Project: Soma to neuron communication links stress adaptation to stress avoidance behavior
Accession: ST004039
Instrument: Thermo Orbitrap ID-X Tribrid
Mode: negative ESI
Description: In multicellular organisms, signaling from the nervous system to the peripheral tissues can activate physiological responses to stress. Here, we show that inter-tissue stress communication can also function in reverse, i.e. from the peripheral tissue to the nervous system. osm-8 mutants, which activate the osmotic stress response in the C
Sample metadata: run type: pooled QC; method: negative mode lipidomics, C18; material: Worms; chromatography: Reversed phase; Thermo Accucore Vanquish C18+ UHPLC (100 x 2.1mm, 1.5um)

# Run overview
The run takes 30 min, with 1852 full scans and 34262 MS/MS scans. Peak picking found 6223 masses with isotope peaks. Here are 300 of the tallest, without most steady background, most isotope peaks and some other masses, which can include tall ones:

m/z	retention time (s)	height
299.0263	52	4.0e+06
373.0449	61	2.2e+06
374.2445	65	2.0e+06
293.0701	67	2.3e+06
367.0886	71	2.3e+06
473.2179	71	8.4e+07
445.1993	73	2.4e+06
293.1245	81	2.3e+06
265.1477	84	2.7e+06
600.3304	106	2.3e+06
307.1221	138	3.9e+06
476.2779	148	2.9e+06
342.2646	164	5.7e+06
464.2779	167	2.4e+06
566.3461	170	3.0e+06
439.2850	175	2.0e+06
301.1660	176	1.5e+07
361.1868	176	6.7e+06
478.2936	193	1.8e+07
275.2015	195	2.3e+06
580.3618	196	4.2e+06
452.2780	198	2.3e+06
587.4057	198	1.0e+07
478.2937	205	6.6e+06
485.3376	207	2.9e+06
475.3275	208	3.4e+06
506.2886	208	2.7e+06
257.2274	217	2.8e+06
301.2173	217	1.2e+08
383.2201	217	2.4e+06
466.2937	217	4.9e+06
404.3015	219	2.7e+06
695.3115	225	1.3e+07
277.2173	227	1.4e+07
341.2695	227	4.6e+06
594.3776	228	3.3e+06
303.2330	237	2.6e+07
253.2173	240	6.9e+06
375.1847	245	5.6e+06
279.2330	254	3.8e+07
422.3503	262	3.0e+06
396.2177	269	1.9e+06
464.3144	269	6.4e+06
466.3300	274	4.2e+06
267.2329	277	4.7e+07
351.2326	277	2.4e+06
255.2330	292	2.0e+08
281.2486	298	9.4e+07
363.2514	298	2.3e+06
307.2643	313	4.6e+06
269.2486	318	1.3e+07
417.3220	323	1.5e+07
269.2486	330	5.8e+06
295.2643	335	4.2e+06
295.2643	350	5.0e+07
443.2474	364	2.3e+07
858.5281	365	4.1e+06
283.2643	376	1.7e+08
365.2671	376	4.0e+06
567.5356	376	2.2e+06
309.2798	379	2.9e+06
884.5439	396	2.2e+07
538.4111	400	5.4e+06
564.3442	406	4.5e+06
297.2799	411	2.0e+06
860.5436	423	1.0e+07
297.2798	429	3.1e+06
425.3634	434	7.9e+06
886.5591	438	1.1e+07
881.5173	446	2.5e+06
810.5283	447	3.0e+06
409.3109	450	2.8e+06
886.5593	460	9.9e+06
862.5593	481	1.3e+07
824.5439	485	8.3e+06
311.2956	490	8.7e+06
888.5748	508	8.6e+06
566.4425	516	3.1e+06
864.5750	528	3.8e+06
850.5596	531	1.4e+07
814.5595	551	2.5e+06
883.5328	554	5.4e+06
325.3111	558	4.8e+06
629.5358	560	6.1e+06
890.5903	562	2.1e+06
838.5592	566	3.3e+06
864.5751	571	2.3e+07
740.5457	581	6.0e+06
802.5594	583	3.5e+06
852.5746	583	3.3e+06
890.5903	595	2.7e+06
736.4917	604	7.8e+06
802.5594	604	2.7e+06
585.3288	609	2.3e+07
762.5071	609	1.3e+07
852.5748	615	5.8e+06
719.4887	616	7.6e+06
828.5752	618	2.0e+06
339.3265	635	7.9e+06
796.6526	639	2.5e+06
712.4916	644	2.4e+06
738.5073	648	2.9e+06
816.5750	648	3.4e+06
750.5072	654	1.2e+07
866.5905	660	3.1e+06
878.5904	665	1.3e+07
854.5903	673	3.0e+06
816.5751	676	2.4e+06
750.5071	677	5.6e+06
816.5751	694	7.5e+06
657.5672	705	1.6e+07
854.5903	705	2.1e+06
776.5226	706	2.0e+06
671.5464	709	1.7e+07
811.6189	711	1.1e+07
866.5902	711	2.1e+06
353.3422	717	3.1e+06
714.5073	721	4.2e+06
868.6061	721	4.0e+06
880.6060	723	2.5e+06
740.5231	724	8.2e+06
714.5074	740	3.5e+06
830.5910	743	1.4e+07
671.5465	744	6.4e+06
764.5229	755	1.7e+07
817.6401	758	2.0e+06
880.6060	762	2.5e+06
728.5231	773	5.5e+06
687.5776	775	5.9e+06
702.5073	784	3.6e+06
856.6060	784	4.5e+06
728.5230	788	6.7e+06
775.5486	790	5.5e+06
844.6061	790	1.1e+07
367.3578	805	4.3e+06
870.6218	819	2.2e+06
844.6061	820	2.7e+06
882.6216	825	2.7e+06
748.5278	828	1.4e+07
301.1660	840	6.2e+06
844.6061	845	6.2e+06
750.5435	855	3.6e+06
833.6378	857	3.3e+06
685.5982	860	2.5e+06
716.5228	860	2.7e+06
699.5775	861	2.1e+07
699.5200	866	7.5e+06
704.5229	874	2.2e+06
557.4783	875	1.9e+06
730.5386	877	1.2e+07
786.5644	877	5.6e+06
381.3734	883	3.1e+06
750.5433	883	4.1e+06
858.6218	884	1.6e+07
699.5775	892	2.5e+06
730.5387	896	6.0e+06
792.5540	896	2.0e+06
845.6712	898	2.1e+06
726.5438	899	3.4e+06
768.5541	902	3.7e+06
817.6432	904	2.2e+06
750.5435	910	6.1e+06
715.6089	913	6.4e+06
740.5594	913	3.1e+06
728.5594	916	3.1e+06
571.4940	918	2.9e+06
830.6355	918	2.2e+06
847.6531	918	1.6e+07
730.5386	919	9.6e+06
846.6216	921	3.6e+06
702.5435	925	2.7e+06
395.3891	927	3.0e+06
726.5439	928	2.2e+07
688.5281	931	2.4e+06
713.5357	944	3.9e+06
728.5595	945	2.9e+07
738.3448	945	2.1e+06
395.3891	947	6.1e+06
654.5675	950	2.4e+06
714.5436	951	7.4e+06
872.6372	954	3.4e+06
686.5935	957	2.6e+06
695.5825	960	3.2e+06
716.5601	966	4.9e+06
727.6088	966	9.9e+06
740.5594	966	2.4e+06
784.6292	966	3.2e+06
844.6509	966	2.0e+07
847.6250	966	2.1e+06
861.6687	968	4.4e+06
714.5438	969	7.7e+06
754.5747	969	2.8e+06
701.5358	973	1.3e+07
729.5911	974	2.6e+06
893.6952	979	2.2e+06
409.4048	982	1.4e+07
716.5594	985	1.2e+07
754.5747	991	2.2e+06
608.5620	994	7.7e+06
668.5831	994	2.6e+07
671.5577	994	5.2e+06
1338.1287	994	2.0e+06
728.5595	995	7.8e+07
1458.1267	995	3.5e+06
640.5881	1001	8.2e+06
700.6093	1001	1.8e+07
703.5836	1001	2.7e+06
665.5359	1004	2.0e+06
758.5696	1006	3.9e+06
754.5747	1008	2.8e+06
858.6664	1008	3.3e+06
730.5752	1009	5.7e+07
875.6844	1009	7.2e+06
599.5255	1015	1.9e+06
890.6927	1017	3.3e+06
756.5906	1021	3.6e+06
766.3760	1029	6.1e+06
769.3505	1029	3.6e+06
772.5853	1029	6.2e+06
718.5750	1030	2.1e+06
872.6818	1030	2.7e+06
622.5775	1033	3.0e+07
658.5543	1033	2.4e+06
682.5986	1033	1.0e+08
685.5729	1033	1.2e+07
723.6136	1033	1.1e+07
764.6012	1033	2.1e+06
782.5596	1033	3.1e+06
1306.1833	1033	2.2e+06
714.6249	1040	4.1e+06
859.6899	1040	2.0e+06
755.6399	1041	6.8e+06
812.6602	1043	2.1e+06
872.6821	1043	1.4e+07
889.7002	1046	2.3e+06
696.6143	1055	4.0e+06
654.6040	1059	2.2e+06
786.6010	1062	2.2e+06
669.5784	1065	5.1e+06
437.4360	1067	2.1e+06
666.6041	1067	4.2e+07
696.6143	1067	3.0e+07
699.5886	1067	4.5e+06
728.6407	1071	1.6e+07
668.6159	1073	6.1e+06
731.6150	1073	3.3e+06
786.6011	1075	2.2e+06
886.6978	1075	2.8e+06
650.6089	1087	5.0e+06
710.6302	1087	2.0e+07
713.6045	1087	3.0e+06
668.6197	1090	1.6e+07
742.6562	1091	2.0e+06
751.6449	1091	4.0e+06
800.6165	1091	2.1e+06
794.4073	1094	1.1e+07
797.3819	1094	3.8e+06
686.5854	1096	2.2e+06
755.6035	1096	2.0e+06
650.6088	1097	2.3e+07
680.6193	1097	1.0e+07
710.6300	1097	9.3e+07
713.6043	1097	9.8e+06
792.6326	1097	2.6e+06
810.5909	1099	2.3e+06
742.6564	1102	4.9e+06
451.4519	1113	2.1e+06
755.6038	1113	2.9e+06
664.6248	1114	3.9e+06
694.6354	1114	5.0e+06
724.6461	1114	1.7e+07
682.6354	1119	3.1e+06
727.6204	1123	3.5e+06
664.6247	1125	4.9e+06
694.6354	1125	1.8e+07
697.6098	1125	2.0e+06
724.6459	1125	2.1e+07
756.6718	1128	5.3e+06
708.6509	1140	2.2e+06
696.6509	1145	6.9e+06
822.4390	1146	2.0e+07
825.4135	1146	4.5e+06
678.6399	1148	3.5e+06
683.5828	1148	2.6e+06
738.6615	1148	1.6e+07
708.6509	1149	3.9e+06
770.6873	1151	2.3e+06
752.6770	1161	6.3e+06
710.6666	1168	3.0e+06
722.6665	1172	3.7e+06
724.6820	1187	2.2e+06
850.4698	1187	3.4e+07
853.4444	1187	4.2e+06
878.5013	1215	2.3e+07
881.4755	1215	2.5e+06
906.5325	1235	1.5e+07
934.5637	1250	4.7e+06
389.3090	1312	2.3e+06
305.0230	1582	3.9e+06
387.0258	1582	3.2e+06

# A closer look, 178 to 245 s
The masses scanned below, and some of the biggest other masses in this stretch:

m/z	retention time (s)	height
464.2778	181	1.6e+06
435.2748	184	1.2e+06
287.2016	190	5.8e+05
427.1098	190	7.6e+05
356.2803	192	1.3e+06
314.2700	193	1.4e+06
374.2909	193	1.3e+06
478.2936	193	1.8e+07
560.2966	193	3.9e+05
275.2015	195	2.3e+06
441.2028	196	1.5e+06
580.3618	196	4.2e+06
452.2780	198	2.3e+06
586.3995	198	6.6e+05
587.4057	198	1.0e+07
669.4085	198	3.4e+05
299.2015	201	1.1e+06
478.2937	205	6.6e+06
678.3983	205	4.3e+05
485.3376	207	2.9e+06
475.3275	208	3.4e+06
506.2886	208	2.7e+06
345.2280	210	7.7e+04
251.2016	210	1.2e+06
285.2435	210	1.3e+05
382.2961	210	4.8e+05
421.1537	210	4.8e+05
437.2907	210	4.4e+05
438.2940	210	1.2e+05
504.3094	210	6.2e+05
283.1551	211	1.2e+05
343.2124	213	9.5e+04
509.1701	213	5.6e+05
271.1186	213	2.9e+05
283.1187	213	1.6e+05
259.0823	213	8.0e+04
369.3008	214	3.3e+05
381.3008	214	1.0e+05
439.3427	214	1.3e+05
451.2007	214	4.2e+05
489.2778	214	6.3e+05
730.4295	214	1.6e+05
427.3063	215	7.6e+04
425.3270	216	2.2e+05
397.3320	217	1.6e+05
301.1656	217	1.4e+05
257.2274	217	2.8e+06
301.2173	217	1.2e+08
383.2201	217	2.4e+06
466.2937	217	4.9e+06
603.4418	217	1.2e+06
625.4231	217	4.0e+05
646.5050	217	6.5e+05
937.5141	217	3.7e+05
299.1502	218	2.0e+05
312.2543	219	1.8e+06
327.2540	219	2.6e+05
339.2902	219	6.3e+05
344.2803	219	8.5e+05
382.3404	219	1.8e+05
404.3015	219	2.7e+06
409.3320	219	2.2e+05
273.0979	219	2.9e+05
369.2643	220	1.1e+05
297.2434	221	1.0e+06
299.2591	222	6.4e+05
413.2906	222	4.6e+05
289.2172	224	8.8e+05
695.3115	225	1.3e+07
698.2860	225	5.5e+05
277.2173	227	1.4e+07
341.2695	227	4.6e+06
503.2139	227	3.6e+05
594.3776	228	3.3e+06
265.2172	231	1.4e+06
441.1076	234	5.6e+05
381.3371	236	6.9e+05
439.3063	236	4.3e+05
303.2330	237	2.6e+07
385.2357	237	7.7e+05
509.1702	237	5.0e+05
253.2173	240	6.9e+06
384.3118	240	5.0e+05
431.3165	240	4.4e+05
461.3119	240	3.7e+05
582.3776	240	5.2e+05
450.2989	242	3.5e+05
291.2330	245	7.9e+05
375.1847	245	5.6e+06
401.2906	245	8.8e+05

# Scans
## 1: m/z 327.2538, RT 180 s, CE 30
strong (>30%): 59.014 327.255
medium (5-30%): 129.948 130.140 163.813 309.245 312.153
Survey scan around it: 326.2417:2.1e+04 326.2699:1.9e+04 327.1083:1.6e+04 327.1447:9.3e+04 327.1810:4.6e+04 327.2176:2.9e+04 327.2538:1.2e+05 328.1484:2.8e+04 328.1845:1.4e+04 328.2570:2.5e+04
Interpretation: Ion formula probably C19H35O4-. The spectrum may be mixed.

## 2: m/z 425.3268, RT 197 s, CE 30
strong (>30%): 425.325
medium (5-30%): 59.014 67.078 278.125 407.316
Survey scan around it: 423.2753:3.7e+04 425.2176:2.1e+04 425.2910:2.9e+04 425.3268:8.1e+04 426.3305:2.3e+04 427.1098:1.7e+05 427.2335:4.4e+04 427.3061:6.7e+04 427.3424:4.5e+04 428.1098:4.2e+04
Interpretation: The ion is C25H45O5-.
Peak formulas, by exact mass: m/z 59.014 C2H3O2- | m/z 407.316 C25H43O4- (loss of H2O) | m/z 425.325 C25H45O5- (precursor)

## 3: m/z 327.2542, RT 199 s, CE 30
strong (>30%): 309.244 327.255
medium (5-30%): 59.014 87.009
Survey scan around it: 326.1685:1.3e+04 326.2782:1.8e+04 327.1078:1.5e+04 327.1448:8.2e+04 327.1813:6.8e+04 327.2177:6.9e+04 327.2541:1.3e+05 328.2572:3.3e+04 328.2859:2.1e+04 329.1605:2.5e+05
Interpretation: The ion is C19H35O4-.
Peak formulas, by exact mass: m/z 59.014 C2H3O2- | m/z 87.009 C3H3O3- | m/z 309.244 C19H33O3- (loss of H2O) | m/z 327.255 C19H35O4- (precursor)

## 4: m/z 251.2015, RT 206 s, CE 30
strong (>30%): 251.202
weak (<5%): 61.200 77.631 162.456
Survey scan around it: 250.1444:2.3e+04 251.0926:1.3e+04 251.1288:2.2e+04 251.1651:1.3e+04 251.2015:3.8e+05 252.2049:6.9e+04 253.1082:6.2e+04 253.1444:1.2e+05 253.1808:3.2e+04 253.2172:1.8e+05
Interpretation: The ion is C16H27O2-. This scan alone may not settle the call.

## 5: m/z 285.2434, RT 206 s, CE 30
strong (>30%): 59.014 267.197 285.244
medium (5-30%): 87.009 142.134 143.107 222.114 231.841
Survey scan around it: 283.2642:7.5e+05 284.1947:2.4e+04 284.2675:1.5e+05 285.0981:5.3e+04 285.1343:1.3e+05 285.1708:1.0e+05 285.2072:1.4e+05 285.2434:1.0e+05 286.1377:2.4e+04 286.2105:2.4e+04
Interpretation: Ion formula probably C17H33O3-. This scan alone may not settle the call. The spectrum may be mixed.

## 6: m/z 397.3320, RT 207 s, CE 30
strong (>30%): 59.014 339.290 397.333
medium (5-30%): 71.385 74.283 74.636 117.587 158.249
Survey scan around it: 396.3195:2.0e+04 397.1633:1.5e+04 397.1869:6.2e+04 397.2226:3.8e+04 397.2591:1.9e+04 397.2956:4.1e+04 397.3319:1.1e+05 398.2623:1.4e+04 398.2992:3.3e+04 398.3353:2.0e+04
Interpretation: The ion is C24H45O4-. The spectrum may be mixed.

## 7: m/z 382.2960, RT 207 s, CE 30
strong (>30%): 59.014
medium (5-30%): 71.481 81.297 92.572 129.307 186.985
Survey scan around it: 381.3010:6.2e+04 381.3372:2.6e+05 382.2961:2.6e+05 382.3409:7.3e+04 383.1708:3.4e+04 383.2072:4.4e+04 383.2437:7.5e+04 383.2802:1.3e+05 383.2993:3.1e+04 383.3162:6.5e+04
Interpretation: The ion is C22H40NO4-. This scan alone may not settle the call.
Peak formulas, by exact mass: m/z 59.014 C2H3O2-

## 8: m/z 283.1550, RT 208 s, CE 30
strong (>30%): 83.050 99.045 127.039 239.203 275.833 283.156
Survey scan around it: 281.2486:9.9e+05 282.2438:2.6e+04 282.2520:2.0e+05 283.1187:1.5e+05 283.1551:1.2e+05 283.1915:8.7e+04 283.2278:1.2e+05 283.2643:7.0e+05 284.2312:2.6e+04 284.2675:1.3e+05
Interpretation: Ion formula probably C15H23O5-. The spectrum may be mixed.
Candidates for C15H24O5 [M-H]-, with the chance of each: CC1=CCC(C(C)(O)C(O)C(O)C=C(C)C(=O)O)CC1: 0.13 | something else: 0.87
Peak formulas, by exact mass: m/z 83.050 C5H7O- | m/z 99.045 C5H7O2- (loss of C10H16O3) | m/z 127.039 C6H7O3- (loss of C9H16O2) | m/z 283.156 C15H23O5- (precursor)

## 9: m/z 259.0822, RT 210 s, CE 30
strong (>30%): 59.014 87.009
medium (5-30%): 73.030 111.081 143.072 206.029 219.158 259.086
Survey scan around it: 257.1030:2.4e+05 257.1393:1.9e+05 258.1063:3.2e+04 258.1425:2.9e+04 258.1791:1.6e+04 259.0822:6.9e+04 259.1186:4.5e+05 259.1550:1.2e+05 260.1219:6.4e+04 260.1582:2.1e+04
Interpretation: The ion is C11H15O7-.
Peak formulas, by exact mass: m/z 59.014 C2H3O2- | m/z 73.030 C3H5O2- (loss of C8H10O5) | m/z 87.009 C3H3O3- (loss of C8H12O4) | m/z 111.081 C7H11O- (loss of C4H4O6) | m/z 143.072 C7H11O3- (loss of C4H4O4)

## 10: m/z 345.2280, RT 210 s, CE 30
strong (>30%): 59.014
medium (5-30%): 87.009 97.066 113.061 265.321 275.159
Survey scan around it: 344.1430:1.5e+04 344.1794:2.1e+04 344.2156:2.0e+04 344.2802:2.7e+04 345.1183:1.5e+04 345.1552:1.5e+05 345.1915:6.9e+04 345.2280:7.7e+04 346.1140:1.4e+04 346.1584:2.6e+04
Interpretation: Ion formula probably C18H33O6-. The spectrum may be mixed.
Peak formulas, by exact mass: m/z 59.014 C2H3O2- | m/z 87.009 C3H3O3- | m/z 97.066 C6H9O- | m/z 113.061 C6H9O2-

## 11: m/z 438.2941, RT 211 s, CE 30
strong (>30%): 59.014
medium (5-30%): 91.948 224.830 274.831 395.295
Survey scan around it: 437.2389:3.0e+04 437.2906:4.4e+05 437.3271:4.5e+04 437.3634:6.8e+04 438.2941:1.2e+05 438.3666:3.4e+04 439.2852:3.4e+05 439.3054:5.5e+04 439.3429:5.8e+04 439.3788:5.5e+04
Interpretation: Ion formula probably C25H41O6-. The selected precursor is its M+1 isotope peak.

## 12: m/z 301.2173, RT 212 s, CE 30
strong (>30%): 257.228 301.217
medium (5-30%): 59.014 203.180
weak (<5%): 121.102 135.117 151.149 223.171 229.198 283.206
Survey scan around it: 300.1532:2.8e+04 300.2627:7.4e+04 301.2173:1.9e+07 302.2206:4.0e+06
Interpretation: [M-H]- of C20H30O2. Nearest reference: FA 20:5; the fit is partial. (fatty acid).
Peak formulas, by exact mass: m/z 59.014 C2H3O2- | m/z 135.117 C10H15- (loss of C10H14O2) | m/z 203.180 C15H23- (loss of C5H6O2) | m/z 257.228 C19H29- (loss of CO2) | m/z 301.217 C20H29O2- (precursor)

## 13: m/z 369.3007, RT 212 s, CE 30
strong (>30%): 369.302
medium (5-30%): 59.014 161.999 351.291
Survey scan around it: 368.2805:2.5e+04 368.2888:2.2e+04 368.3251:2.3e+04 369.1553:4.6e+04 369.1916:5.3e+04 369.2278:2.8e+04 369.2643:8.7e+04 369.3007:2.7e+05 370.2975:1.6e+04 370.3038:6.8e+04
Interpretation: The ion is C22H41O4-.
Peak formulas, by exact mass: m/z 59.014 C2H3O2- | m/z 351.291 C22H39O3- (loss of H2O) | m/z 369.302 C22H41O4- (precursor)

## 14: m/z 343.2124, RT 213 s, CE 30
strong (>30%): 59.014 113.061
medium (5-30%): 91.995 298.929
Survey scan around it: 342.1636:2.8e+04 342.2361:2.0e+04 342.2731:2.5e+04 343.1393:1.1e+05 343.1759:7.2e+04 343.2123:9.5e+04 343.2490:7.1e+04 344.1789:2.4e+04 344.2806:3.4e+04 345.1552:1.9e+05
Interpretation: The ion is C18H31O6-.
Peak formulas, by exact mass: m/z 59.014 C2H3O2- | m/z 113.061 C6H9O2-

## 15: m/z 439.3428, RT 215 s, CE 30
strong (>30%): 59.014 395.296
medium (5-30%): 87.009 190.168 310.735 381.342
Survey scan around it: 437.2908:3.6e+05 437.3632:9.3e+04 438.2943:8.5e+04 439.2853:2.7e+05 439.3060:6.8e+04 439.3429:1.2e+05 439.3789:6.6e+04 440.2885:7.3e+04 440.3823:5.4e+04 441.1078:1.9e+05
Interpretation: Formula: undetermined. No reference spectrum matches. The spectrum may be mixed.

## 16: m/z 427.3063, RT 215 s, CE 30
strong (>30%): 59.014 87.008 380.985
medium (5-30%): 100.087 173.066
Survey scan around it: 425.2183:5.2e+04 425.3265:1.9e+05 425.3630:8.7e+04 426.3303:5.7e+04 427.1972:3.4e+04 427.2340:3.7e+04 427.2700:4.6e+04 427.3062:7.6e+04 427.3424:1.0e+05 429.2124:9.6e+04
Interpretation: The ion is C24H43O6-.
Peak formulas, by exact mass: m/z 59.014 C2H3O2- | m/z 87.008 C3H3O3-

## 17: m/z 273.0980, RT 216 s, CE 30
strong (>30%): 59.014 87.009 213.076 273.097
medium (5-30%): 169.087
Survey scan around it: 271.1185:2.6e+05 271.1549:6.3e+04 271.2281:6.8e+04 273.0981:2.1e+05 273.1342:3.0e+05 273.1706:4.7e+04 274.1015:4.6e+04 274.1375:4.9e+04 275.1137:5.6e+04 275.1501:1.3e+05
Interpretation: The ion is C12H17O7-.
Peak formulas, by exact mass: m/z 59.014 C2H3O2- | m/z 87.009 C3H3O3- (loss of C9H14O4) | m/z 169.087 C9H13O3- (loss of C3H4O4) | m/z 213.076 C10H13O5- (loss of C2H4O2) | m/z 273.097 C12H17O7- (precursor)

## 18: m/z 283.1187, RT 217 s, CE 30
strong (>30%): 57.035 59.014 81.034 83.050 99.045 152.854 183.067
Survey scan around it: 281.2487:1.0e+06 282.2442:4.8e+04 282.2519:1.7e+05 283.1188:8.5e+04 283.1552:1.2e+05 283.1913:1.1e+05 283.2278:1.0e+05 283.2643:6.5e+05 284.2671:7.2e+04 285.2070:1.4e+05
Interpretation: The ion is C14H19O6-.
Peak formulas, by exact mass: m/z 57.035 C3H5O- | m/z 59.014 C2H3O2- | m/z 81.034 C5H5O- | m/z 83.050 C5H7O- | m/z 99.045 C5H7O2- (loss of C9H12O4) | m/z 183.067 C9H11O4- (loss of C5H8O2)

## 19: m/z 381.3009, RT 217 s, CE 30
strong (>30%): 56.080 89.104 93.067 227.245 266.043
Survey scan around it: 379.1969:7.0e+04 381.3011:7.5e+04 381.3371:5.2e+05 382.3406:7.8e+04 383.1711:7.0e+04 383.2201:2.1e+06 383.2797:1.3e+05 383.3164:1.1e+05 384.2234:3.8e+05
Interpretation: Ion formula probably C23H41O4-. Another ion of the same compound would help confirm this. The spectrum may be mixed.

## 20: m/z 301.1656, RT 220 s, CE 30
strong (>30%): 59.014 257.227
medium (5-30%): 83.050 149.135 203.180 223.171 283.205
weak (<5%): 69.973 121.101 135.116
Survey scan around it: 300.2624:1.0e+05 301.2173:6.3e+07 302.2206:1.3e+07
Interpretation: The ion is C15H25O6-. This scan alone may not settle the call. The spectrum may be mixed.

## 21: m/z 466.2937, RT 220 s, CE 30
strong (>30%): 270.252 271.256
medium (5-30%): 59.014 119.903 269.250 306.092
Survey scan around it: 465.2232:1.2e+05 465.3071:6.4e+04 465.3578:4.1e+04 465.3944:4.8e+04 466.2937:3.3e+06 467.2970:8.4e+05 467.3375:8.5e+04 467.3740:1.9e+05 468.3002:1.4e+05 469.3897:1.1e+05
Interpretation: Likely the lipid LPE 17:0 (C22H46NO7P, [M-H]-).

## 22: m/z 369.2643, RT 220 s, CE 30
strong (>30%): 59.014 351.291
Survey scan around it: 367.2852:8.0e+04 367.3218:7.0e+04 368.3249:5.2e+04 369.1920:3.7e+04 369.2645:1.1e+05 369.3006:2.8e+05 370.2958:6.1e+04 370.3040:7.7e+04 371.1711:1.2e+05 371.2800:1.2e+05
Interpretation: Ion formula probably C21H37O5-. This scan alone may not settle the call. The spectrum may be mixed.

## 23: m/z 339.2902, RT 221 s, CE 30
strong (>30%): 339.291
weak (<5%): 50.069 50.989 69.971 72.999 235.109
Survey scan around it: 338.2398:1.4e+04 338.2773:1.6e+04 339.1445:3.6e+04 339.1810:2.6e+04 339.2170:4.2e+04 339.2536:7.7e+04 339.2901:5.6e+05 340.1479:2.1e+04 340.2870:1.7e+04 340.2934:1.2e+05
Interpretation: Ion formula probably C21H39O3-.

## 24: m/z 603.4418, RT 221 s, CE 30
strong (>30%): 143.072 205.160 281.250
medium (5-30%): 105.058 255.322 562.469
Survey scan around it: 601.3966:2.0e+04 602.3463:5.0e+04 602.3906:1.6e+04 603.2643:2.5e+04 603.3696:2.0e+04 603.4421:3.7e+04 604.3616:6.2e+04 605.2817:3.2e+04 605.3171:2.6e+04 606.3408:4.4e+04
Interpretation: Elutes with scan 12, and the two masses fit one molecule, C20H30O2, as [M-H]- there and [2M-H]- here. Likely the lipid FA 20:5 (C20H30O2, [2M-H]-). Another ion of the same compound would help confirm this. The spectrum may be mixed.
Peak formulas, by exact mass: m/z 143.072 C7H11O3- | m/z 205.160 C14H21O- | m/z 281.250 C18H33O2-

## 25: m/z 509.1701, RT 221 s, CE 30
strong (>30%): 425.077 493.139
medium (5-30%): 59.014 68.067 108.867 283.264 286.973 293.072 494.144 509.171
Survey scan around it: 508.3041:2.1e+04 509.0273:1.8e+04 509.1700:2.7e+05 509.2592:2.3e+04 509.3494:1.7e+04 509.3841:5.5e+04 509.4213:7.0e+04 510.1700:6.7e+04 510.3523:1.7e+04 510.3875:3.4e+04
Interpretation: Candidate ion formulas, none certain: C21H35O10P2-, score 0.83. If right, neutral C21H36O10P2, [M-H]-. Assuming C21H35O10P2-: assigned ions: 493.139 C20H31O10P2-, 425.077 C15H23O10P2-, 293.072 C11H19O5P2-, 286.973 C6H9O9P2-, 283.264 C18H35O2-, 59.014 C2H3O2-. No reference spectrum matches.

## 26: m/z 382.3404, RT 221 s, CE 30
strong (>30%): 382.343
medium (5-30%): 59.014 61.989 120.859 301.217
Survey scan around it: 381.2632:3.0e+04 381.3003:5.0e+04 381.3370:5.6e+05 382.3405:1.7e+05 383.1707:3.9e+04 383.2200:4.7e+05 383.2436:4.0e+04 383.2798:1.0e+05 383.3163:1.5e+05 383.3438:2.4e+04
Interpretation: Ion formula probably C24H45O3-. The selected precursor is its M+1 isotope peak.

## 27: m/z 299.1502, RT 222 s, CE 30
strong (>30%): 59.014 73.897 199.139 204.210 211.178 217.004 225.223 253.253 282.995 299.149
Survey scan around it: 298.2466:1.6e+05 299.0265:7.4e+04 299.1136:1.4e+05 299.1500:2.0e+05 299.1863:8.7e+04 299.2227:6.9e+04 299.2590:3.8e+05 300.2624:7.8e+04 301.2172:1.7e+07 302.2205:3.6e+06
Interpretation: Ion formula probably C15H23O6-. Another ion of the same compound would help confirm this. The spectrum may be mixed.

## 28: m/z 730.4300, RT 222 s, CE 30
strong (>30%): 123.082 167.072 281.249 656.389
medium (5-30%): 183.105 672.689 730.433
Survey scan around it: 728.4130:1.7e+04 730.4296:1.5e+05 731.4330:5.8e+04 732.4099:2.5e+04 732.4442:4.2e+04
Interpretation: Ion formula probably C37H65NO11P-.
Peak formulas, by exact mass: m/z 123.082 C8H11O- | m/z 167.072 C9H11O3- | m/z 183.105 C13H13N-• | m/z 281.249 C18H33O2- | m/z 730.433 C37H65NO11P- (precursor)

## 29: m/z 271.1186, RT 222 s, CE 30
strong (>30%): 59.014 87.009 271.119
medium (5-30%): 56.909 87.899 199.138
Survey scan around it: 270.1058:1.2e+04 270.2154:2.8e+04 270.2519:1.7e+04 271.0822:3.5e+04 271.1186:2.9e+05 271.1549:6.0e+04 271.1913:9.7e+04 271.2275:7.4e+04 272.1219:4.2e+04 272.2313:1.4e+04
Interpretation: Ion formula probably C13H19O6-.
Peak formulas, by exact mass: m/z 59.014 C2H3O2- | m/z 87.009 C3H3O3- (loss of C10H16O3) | m/z 271.119 C13H19O6- (precursor)

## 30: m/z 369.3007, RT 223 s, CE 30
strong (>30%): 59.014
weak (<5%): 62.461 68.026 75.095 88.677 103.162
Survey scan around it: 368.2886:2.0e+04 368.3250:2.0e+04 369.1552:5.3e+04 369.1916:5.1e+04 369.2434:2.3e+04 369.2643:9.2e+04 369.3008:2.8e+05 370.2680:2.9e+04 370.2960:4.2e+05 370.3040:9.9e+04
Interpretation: C22H41O4-; most likely C22H42O4 as [M-H]-. No structure assigned.
Peak formulas, by exact mass: m/z 59.014 C2H3O2-

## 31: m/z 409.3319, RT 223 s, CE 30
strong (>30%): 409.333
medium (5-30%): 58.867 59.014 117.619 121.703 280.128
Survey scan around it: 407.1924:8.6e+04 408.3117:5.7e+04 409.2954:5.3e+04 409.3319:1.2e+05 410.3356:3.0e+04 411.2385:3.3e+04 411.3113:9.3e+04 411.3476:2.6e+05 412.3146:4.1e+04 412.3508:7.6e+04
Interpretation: The ion is C25H45O4-. This scan alone may not settle the call.

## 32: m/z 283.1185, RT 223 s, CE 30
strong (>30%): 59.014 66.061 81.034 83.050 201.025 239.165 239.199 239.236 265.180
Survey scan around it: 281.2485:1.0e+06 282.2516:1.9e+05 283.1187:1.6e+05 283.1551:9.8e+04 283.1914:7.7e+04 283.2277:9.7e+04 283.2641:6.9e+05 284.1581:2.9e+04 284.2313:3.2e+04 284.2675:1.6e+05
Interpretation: The ion is C14H19O6-. This scan alone may not settle the call. The spectrum may be mixed.

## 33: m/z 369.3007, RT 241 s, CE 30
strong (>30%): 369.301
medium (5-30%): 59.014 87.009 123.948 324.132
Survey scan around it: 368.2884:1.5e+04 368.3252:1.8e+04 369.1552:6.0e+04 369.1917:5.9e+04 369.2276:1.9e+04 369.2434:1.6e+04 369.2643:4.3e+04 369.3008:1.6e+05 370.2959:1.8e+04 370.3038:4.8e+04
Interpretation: The ion is C22H41O4-.
Peak formulas, by exact mass: m/z 59.014 C2H3O2- | m/z 87.009 C3H3O3- | m/z 369.301 C22H41O4- (precursor)

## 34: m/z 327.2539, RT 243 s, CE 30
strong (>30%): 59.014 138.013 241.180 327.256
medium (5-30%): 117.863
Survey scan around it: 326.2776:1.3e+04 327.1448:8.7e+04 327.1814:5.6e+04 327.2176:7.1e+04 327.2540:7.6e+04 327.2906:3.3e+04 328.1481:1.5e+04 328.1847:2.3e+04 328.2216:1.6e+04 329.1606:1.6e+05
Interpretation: The ion is C19H35O4-.
Peak formulas, by exact mass: m/z 59.014 C2H3O2- | m/z 241.180 C14H25O3- (loss of C5H10O) | m/z 327.256 C19H35O4- (precursor)

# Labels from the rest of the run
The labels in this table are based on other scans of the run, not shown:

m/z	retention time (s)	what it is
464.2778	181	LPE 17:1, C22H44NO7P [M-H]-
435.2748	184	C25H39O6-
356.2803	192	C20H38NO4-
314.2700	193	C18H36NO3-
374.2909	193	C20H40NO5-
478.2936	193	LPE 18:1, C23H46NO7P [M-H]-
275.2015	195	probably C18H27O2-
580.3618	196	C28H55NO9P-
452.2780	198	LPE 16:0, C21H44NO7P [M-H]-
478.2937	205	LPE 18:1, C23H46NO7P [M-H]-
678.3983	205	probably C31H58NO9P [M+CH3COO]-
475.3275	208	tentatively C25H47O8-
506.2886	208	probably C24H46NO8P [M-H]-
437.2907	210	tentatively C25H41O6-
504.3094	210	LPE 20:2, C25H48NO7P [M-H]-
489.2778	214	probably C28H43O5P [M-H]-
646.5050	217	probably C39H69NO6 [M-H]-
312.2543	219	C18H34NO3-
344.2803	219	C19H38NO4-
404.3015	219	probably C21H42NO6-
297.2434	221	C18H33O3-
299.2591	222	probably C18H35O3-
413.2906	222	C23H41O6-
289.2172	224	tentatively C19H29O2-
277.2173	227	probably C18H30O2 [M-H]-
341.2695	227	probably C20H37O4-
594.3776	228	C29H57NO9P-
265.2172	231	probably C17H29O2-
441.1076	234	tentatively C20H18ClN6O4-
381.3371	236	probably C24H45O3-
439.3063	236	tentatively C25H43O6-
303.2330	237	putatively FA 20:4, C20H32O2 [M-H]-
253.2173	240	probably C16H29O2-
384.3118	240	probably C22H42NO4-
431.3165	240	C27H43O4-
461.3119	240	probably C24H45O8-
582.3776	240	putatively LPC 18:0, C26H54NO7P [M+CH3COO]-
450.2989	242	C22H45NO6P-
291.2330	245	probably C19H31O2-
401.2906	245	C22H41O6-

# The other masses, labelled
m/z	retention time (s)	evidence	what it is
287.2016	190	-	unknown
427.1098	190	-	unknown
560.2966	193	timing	probably [M-H+CH3COONa]- of the molecule that gives 478.2936 (LPE 18:1)
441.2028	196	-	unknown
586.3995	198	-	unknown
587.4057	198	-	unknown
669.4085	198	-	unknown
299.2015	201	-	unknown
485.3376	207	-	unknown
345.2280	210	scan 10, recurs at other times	tentatively C18H33O6- (the spectrum may be mixed) (perhaps background, or a peak's tail)
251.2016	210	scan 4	probably C16H27O2-
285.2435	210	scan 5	tentatively C17H33O3- (the spectrum may be mixed)
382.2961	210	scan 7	probably C22H40NO4-
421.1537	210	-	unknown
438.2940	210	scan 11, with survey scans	probably an isotope peak of 437.2907
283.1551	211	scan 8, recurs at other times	tentatively C15H23O5- (the spectrum may be mixed) (perhaps background, or a peak's tail)
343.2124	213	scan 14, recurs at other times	C18H31O6- (perhaps background, or a peak's tail)
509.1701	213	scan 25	unknown
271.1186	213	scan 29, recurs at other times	tentatively C13H19O6- (perhaps background, or a peak's tail)
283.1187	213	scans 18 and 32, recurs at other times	C14H19O6- (perhaps background, or a peak's tail)
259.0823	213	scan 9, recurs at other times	C11H15O7- (perhaps background, or a peak's tail)
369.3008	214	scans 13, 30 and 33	probably C22H42O4 [M-H]-
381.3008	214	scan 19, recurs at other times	tentatively C23H41O4- (the spectrum may be mixed) (perhaps background, or a peak's tail)
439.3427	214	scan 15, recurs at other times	unknown (perhaps background, or a peak's tail)
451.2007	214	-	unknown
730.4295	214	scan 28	tentatively C37H65NO11P-
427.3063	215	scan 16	C24H43O6-
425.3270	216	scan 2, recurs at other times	C25H45O5- (perhaps background, or a peak's tail)
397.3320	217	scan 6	probably C24H45O4- (the spectrum may be mixed)
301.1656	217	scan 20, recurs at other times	probably C15H25O6- (the spectrum may be mixed) (perhaps background, or a peak's tail)
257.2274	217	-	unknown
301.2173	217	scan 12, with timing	probably [M-H]- of the molecule that gives 603.4418 (likely FA 20:5)
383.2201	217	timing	probably [M-H+CH3COONa]- of the molecule that gives 603.4418 (likely FA 20:5)
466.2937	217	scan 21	likely LPE 17:0, C22H46NO7P [M-H]-
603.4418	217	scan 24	likely FA 20:5, C20H30O2 [2M-H]- (the spectrum may be mixed)
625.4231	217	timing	probably [2M+Na-2H]- of the molecule that gives 603.4418 (likely FA 20:5)
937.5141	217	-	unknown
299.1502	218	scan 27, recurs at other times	tentatively C15H23O6- (the spectrum may be mixed) (perhaps background, or a peak's tail)
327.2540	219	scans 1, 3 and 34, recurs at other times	tentatively C19H35O4- (the spectrum may be mixed) (perhaps background, or a peak's tail)
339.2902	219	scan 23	tentatively C21H39O3-
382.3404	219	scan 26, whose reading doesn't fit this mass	unknown
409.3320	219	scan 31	probably C25H45O4-
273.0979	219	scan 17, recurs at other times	C12H17O7- (perhaps background, or a peak's tail)
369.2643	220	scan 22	tentatively C21H37O5- (the spectrum may be mixed)
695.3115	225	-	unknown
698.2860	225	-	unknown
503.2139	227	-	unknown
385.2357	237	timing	probably [M-H+CH3COONa]- of the molecule that gives 303.2330 (putatively FA 20:4)
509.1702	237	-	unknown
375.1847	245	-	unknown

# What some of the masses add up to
- At 193 s, 2 masses probably come from one molecule, LPE 18:1 (C23H46NO7P): 478.2936 [M-H]- and 560.2966 [M-H+CH3COONa]-.
- At 217 s, 4 masses probably come from one molecule, likely FA 20:5 (C20H30O2): 603.4418 [2M-H]-, 301.2173 [M-H]-, 383.2201 [M-H+CH3COONa]- and 625.4231 [2M+Na-2H]-.
- At 237 s, 2 masses probably come from one molecule, putatively FA 20:4 (C20H32O2): 303.2330 [M-H]- and 385.2357 [M-H+CH3COONa]-.